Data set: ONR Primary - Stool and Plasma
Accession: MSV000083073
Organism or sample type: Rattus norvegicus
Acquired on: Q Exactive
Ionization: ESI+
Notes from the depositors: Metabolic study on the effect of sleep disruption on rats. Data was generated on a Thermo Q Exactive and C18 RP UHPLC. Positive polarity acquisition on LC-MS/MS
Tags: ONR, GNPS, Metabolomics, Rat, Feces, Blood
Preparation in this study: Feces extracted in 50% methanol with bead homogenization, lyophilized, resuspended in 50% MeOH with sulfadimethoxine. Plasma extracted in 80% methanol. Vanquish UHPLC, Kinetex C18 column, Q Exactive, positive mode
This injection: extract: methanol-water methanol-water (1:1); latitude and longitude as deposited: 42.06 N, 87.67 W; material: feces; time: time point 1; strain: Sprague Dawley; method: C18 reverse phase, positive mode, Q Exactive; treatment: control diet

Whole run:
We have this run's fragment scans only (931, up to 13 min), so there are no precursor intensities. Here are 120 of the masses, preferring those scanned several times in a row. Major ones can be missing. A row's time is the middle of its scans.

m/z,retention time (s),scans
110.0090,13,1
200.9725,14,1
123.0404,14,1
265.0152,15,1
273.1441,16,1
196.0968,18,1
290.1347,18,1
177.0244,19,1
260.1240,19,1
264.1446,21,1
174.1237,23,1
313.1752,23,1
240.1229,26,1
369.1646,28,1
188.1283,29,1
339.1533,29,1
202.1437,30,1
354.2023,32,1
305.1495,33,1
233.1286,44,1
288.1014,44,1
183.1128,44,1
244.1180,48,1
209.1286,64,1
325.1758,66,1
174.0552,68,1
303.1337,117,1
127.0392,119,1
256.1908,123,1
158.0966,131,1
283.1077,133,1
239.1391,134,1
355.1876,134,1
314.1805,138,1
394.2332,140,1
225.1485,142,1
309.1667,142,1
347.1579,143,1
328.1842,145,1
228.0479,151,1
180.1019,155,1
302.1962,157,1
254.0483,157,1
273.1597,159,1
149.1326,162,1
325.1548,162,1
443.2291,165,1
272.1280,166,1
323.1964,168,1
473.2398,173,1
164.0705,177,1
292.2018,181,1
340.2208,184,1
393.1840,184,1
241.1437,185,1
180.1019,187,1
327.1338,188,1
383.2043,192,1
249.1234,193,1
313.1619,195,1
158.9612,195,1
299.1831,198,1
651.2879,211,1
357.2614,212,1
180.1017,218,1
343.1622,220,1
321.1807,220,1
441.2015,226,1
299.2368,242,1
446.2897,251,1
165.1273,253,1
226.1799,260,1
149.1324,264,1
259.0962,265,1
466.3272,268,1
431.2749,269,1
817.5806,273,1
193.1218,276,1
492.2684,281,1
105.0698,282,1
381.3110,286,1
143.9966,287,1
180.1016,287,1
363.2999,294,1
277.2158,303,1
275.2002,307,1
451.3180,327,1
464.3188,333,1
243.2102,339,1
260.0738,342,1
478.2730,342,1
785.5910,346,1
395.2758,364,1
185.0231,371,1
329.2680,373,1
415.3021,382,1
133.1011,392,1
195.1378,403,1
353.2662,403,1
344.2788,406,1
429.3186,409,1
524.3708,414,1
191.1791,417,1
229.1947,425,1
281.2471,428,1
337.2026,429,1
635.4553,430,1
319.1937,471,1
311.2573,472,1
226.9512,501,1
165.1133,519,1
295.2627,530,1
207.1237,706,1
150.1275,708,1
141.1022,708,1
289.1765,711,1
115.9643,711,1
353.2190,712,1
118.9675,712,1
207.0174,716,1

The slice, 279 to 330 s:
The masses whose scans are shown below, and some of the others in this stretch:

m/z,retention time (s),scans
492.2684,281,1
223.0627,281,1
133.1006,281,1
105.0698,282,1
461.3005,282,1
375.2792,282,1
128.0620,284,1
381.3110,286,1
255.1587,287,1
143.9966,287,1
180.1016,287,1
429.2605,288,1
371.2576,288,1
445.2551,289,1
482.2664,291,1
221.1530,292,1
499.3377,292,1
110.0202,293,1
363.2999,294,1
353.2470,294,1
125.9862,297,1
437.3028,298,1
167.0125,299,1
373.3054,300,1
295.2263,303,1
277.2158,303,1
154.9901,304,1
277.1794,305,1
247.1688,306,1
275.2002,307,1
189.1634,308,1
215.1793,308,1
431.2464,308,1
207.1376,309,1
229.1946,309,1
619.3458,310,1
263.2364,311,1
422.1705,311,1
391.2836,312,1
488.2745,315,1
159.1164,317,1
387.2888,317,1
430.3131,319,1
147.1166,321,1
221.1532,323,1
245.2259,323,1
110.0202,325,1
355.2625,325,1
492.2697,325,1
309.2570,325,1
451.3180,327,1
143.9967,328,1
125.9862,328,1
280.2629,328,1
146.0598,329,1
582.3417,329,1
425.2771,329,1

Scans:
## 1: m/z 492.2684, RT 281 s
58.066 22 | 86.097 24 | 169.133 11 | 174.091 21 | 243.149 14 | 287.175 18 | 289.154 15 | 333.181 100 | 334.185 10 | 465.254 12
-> Ion formula probably C25H38N3O7+. Confidence 0.52.
Assigned peaks:
- 333.181 C18H25N2O4+
- 289.154 C16H21N2O3+
- 287.175 C17H23N2O2+
- 243.149 C15H19N2O+
- 174.091 C11H12NO+
- 169.133 C9H17N2O+
- 86.097 C5H12N+
- 58.066 C3H8N+

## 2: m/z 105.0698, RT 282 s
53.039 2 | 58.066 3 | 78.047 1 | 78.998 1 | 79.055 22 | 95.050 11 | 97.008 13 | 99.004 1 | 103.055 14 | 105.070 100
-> The ion is C8H9+. A better scan would help confirm this.

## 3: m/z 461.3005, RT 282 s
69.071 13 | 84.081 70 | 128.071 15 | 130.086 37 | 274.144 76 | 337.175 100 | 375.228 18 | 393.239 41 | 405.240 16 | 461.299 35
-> C26H41N2O5+; most likely C26H40N2O5 as [M+H]+. No structure assigned. Confidence 0.88.
Assigned peaks:
- 461.299 C26H41N2O5+ (precursor)
- 405.240 C22H33N2O5+ (loss of C4H8)
- 393.239 C21H33N2O5+ (loss of C5H8)
- 375.228 C21H31N2O4+ (loss of C5H10O)
- 337.175 C17H25N2O5+
- 274.144 C16H20NO3+
- 130.086 C6H12NO2+
- 128.071 C6H10NO2+
- 84.081 C5H10N+
- 69.071 C5H9+

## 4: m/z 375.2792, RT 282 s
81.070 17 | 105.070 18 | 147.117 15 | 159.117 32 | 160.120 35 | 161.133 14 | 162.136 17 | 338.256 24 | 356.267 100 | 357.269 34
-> By mass alone: 161.133 C12H17+, 159.117 C12H15+, 147.117 C11H15+, 105.070 C8H9+, 81.070 C6H9+.

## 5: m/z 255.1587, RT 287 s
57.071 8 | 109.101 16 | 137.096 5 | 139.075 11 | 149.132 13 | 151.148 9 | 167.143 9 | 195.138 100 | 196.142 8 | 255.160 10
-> C14H23O4+; most likely C14H22O4 as [M+H]+. No structure assigned. Confidence 0.89.
Assigned peaks:
- 255.160 C14H23O4+ (precursor)
- 195.138 C12H19O2+ (loss of C2H4O2)
- 167.143 C11H19O+ (loss of C3H4O3)
- 151.148 C11H19+
- 149.132 C11H17+
- 139.075 C8H11O2+
- 137.096 C9H13O+
- 109.101 C8H13+
- 57.071 C4H9+

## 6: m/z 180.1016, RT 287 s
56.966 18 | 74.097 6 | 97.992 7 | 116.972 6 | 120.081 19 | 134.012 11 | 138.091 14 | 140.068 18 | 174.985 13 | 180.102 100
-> The ion is C10H14NO2+.

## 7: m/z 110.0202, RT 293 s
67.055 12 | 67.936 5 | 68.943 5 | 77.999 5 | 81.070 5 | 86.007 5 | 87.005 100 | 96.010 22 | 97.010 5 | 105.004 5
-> Reads as inorganic or metal-containing ion. A better scan would help confirm this. Confidence 0.90.

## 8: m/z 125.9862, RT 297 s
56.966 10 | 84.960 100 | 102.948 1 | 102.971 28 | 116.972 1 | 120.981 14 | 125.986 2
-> Probably not a sample metabolite as such: calcium adduct ion, CaC3H4NO2+. Confidence 0.65.

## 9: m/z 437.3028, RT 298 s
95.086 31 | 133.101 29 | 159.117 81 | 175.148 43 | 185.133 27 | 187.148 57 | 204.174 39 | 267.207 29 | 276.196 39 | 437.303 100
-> By mass alone: 159.117 C12H15+, 133.101 C10H13+, 95.086 C7H11+.

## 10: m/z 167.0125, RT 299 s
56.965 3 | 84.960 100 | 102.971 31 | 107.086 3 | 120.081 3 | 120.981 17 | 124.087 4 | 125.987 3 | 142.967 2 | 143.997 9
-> Reads as inorganic or metal-containing ion. Confidence 0.80.

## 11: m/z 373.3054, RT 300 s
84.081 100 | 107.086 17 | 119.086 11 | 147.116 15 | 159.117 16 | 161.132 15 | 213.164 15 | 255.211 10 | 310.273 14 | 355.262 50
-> C20H41N2O4+; most likely C20H40N2O4 as [M+H]+. No structure assigned. A better scan would help confirm this. Confidence 0.72.
Assigned peaks:
- 255.211 C19H27+
- 161.132 C12H17+
- 159.117 C12H15+
- 147.116 C11H15+
- 119.086 C9H11+
- 107.086 C8H11+
- 84.081 C5H10N+

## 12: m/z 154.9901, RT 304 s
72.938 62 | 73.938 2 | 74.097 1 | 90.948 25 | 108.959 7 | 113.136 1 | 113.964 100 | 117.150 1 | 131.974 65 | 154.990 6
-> Reads as inorganic or metal-containing ion. Confidence 0.80.

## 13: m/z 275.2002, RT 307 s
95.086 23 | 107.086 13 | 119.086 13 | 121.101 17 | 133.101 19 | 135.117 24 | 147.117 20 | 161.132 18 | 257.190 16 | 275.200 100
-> Precursor loses H2O to 257.190. By mass alone: 161.132 C12H17+, 147.117 C11H15+, 135.117 C10H15+, 133.101 C10H13+, 121.101 C9H13+, 119.086 C9H11+, 107.086 C8H11+, 95.086 C7H11+.

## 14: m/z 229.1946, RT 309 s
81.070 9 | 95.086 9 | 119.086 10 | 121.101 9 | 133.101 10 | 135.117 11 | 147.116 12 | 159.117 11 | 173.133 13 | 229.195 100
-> Precursor loses C4H8 to 173.133. By mass alone: 173.133 C13H17+, 159.117 C12H15+, 135.117 C10H15+, 133.101 C10H13+, 121.101 C9H13+, 119.086 C9H11+, 95.086 C7H11+, 81.070 C6H9+.

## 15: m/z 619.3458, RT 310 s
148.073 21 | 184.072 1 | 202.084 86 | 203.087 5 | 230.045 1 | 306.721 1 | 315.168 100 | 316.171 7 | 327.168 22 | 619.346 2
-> Likely Stercobilinogen, CCC1C(=O)NC(Cc2[nH]c(Cc3[nH]c(CC4NC(=O)C(C)C4CC)c(C)c3CCC(=O)O)c(CCC(=O)O)c2C)C1C (C33H48N4O6, [M+Na]+). Confidence 0.77.
Structure candidates for C33H48N4O6 [M+Na]+, most likely first:
- Stercobilinogen, CCC1C(=O)NC(Cc2[nH]c(Cc3[nH]c(CC4NC(=O)C(C)C4CC)c(C)c3CCC(=O)O)c(CCC(=O)O)c2C)C1C (0.77)
- none of these (0.23)
Assigned peaks:
- 619.346 C33H48N4NaO6+ (precursor)
- 202.084 C10H13NNaO2+
- 148.073 C7H11NNaO+

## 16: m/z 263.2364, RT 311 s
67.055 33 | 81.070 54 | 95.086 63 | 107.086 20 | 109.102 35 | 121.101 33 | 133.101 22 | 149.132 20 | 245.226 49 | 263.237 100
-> The ion is C18H31O+. Confidence 1.00. Likely class: Fatty Acyls.
Assigned peaks:
- 263.237 C18H31O+ (precursor)
- 245.226 C18H29+ (loss of H2O)
- 149.132 C11H17+
- 133.101 C10H13+
- 121.101 C9H13+
- 109.102 C8H13+
- 107.086 C8H11+
- 95.086 C7H11+
- 81.070 C6H9+
- 67.055 C5H7+

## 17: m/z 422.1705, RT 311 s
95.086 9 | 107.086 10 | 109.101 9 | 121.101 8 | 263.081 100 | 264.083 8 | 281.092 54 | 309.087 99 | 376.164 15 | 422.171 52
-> C23H24N3O5+; most likely C23H23N3O5 as [M+H]+. No structure assigned. Confidence 0.77.
Assigned peaks:
- 422.171 C23H24N3O5+ (precursor)
- 309.087 C17H13N2O4+
- 281.092 C16H13N2O3+
- 263.081 C16H11N2O2+
- 121.101 C9H13+
- 109.101 C8H13+
- 107.086 C8H11+
- 95.086 C7H11+

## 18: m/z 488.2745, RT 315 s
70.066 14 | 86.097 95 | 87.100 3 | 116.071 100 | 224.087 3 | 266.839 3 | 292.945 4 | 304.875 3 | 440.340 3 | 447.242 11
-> C26H38N3O6+; most likely C26H37N3O6 as [M+H]+. No structure assigned. Confidence 0.80. Likely class: Carboxylic acids and derivatives.
Structure candidates for C26H37N3O6 [M+H]+, most likely first:
- CCC(C)C(NC(=O)C(=O)Cc1ccccc1)C(=O)NC(C(=O)N1CCCC1C(=O)O)C(C)CC (in silico) (0.09)
- CCC(C)C(NC(=O)C(CC(C)C)NC(=O)C(=O)Cc1ccccc1)C(=O)N1CCCC1C(=O)O (in silico) (0.03)
- none of these (0.88)
Assigned peaks:
- 116.071 C5H10NO2+
- 86.097 C5H12N+
- 70.066 C4H8N+

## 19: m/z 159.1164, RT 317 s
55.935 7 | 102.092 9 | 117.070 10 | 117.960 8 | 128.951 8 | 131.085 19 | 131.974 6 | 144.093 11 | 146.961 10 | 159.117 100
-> Ion formula probably C12H15+. A better scan would help confirm this.

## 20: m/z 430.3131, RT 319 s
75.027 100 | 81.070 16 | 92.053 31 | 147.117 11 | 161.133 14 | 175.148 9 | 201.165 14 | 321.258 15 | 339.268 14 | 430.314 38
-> C27H44NOS+; most likely C27H47NO3S as [M+H-2H2O]+. No structure assigned. Confidence 0.79.
Structure candidates for C27H47NO3S [M+H-2H2O]+, most likely first:
- CSCCNC(=O)CCC(C)C1CCC2C3C(O)CC4CC(O)CCC4(C)C3CCC12C (0.24)
- CSCCNC(=O)CCC(C)C1CCC2C3CC(O)C4CC(O)CCC4(C)C3CCC12C (in silico) (0.11)
- CSCCNC(=O)CCC(C)C1CCC2C3CCC4CC(O)CCC4(C)C3CC(O)C12C (0.04)
- none of these (0.61)
Assigned peaks:
- 430.314 C27H44NOS+ (precursor)
- 339.268 C24H35O+ (loss of C3H9NS)
- 321.258 C24H33+
- 201.165 C15H21+
- 175.148 C13H19+
- 161.133 C12H17+
- 147.117 C11H15+
- 92.053 C3H10NS+
- 81.070 C6H9+
- 75.027 C3H7S+

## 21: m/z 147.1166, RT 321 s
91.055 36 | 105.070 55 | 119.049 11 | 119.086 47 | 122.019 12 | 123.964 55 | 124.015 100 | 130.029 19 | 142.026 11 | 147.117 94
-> Ion formula probably C11H15+. Possibly formed in the source.

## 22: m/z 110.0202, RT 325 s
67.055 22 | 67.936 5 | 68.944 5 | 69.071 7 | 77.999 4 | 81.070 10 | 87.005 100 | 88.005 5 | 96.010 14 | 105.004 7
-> Reads as inorganic or metal-containing ion. A better scan would help confirm this. Confidence 0.89.

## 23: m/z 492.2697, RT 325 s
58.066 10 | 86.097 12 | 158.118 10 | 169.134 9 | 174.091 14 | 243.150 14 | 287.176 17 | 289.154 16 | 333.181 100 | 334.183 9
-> Ion formula probably C25H38N3O7+. Confidence 0.52.
Assigned peaks:
- 333.181 C18H25N2O4+
- 289.154 C16H21N2O3+
- 287.176 C17H23N2O2+
- 243.150 C15H19N2O+
- 174.091 C11H12NO+
- 169.134 C9H17N2O+
- 158.118 C8H16NO2+
- 86.097 C5H12N+
- 58.066 C3H8N+

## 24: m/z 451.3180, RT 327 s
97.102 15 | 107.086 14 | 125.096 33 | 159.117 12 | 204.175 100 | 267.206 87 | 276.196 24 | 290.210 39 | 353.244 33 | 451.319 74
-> C25H43N2O5+; most likely C25H42N2O5 as [M+H]+. No structure assigned. Confidence 0.73.
Assigned peaks:
- 451.319 C25H43N2O5+ (precursor)
- 353.244 C19H33N2O4+ (loss of C6H10O)
- 276.196 C17H26NO2+
- 267.206 C15H27N2O2+
- 204.175 C14H22N+
- 159.117 C12H15+
- 125.096 C8H13O+
- 107.086 C8H11+
- 97.102 C7H13+

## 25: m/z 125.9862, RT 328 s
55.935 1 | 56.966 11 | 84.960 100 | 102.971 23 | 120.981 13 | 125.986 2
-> Probably not a sample metabolite as such: calcium adduct ion, CaC3H4NO2+. Confidence 0.65.

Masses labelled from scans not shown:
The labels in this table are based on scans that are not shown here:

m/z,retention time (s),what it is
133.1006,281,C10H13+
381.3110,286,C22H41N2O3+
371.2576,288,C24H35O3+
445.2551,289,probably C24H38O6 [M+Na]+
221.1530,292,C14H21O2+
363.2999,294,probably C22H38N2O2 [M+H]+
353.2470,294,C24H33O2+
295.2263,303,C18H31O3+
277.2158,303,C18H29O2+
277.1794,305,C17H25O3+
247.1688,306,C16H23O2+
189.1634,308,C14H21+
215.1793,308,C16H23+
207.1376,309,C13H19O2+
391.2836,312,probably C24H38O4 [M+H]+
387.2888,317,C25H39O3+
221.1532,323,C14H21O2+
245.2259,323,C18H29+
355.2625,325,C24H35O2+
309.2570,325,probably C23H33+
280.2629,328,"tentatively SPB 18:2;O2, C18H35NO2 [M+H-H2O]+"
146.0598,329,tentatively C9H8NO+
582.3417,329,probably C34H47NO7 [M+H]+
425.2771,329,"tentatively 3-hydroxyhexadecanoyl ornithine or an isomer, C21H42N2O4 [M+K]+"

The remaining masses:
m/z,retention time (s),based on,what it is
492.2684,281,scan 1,tentatively C25H38N3O7+
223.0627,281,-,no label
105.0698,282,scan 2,probably C8H9+
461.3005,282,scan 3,probably C26H40N2O5 [M+H]+
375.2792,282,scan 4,no label
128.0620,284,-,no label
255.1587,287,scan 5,probably C14H22O4 [M+H]+
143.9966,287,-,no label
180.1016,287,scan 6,probably C10H14NO2+
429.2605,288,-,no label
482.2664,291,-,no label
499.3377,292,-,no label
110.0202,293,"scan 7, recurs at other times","probably an inorganic or metal-containing ion (perhaps background, or a peak's tail)"
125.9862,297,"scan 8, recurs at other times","probably a calcium adduct ion (perhaps background, or a peak's tail)"
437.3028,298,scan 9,no label
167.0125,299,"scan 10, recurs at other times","probably an inorganic or metal-containing ion (perhaps background, or a peak's tail)"
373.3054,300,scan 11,probably C20H40N2O4 [M+H]+
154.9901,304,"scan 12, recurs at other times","probably an inorganic or metal-containing ion (perhaps background, or a peak's tail)"
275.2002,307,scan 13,no label
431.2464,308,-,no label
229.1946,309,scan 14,no label
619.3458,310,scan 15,"likely Stercobilinogen, C33H48N4O6 [M+Na]+"
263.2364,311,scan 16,C18H31O+
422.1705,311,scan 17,probably C23H23N3O5 [M+H]+
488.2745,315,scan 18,probably C26H37N3O6 [M+H]+
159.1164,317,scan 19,tentatively C12H15+
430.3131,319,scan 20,probably C27H47NO3S [M+H-2H2O]+
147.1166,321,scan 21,tentatively C11H15+
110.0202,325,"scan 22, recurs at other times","probably an inorganic or metal-containing ion (perhaps background, or a peak's tail)"
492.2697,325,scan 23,tentatively C25H38N3O7+
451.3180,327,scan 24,probably C25H42N2O5 [M+H]+
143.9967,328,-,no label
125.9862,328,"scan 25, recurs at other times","probably a calcium adduct ion (perhaps background, or a peak's tail)"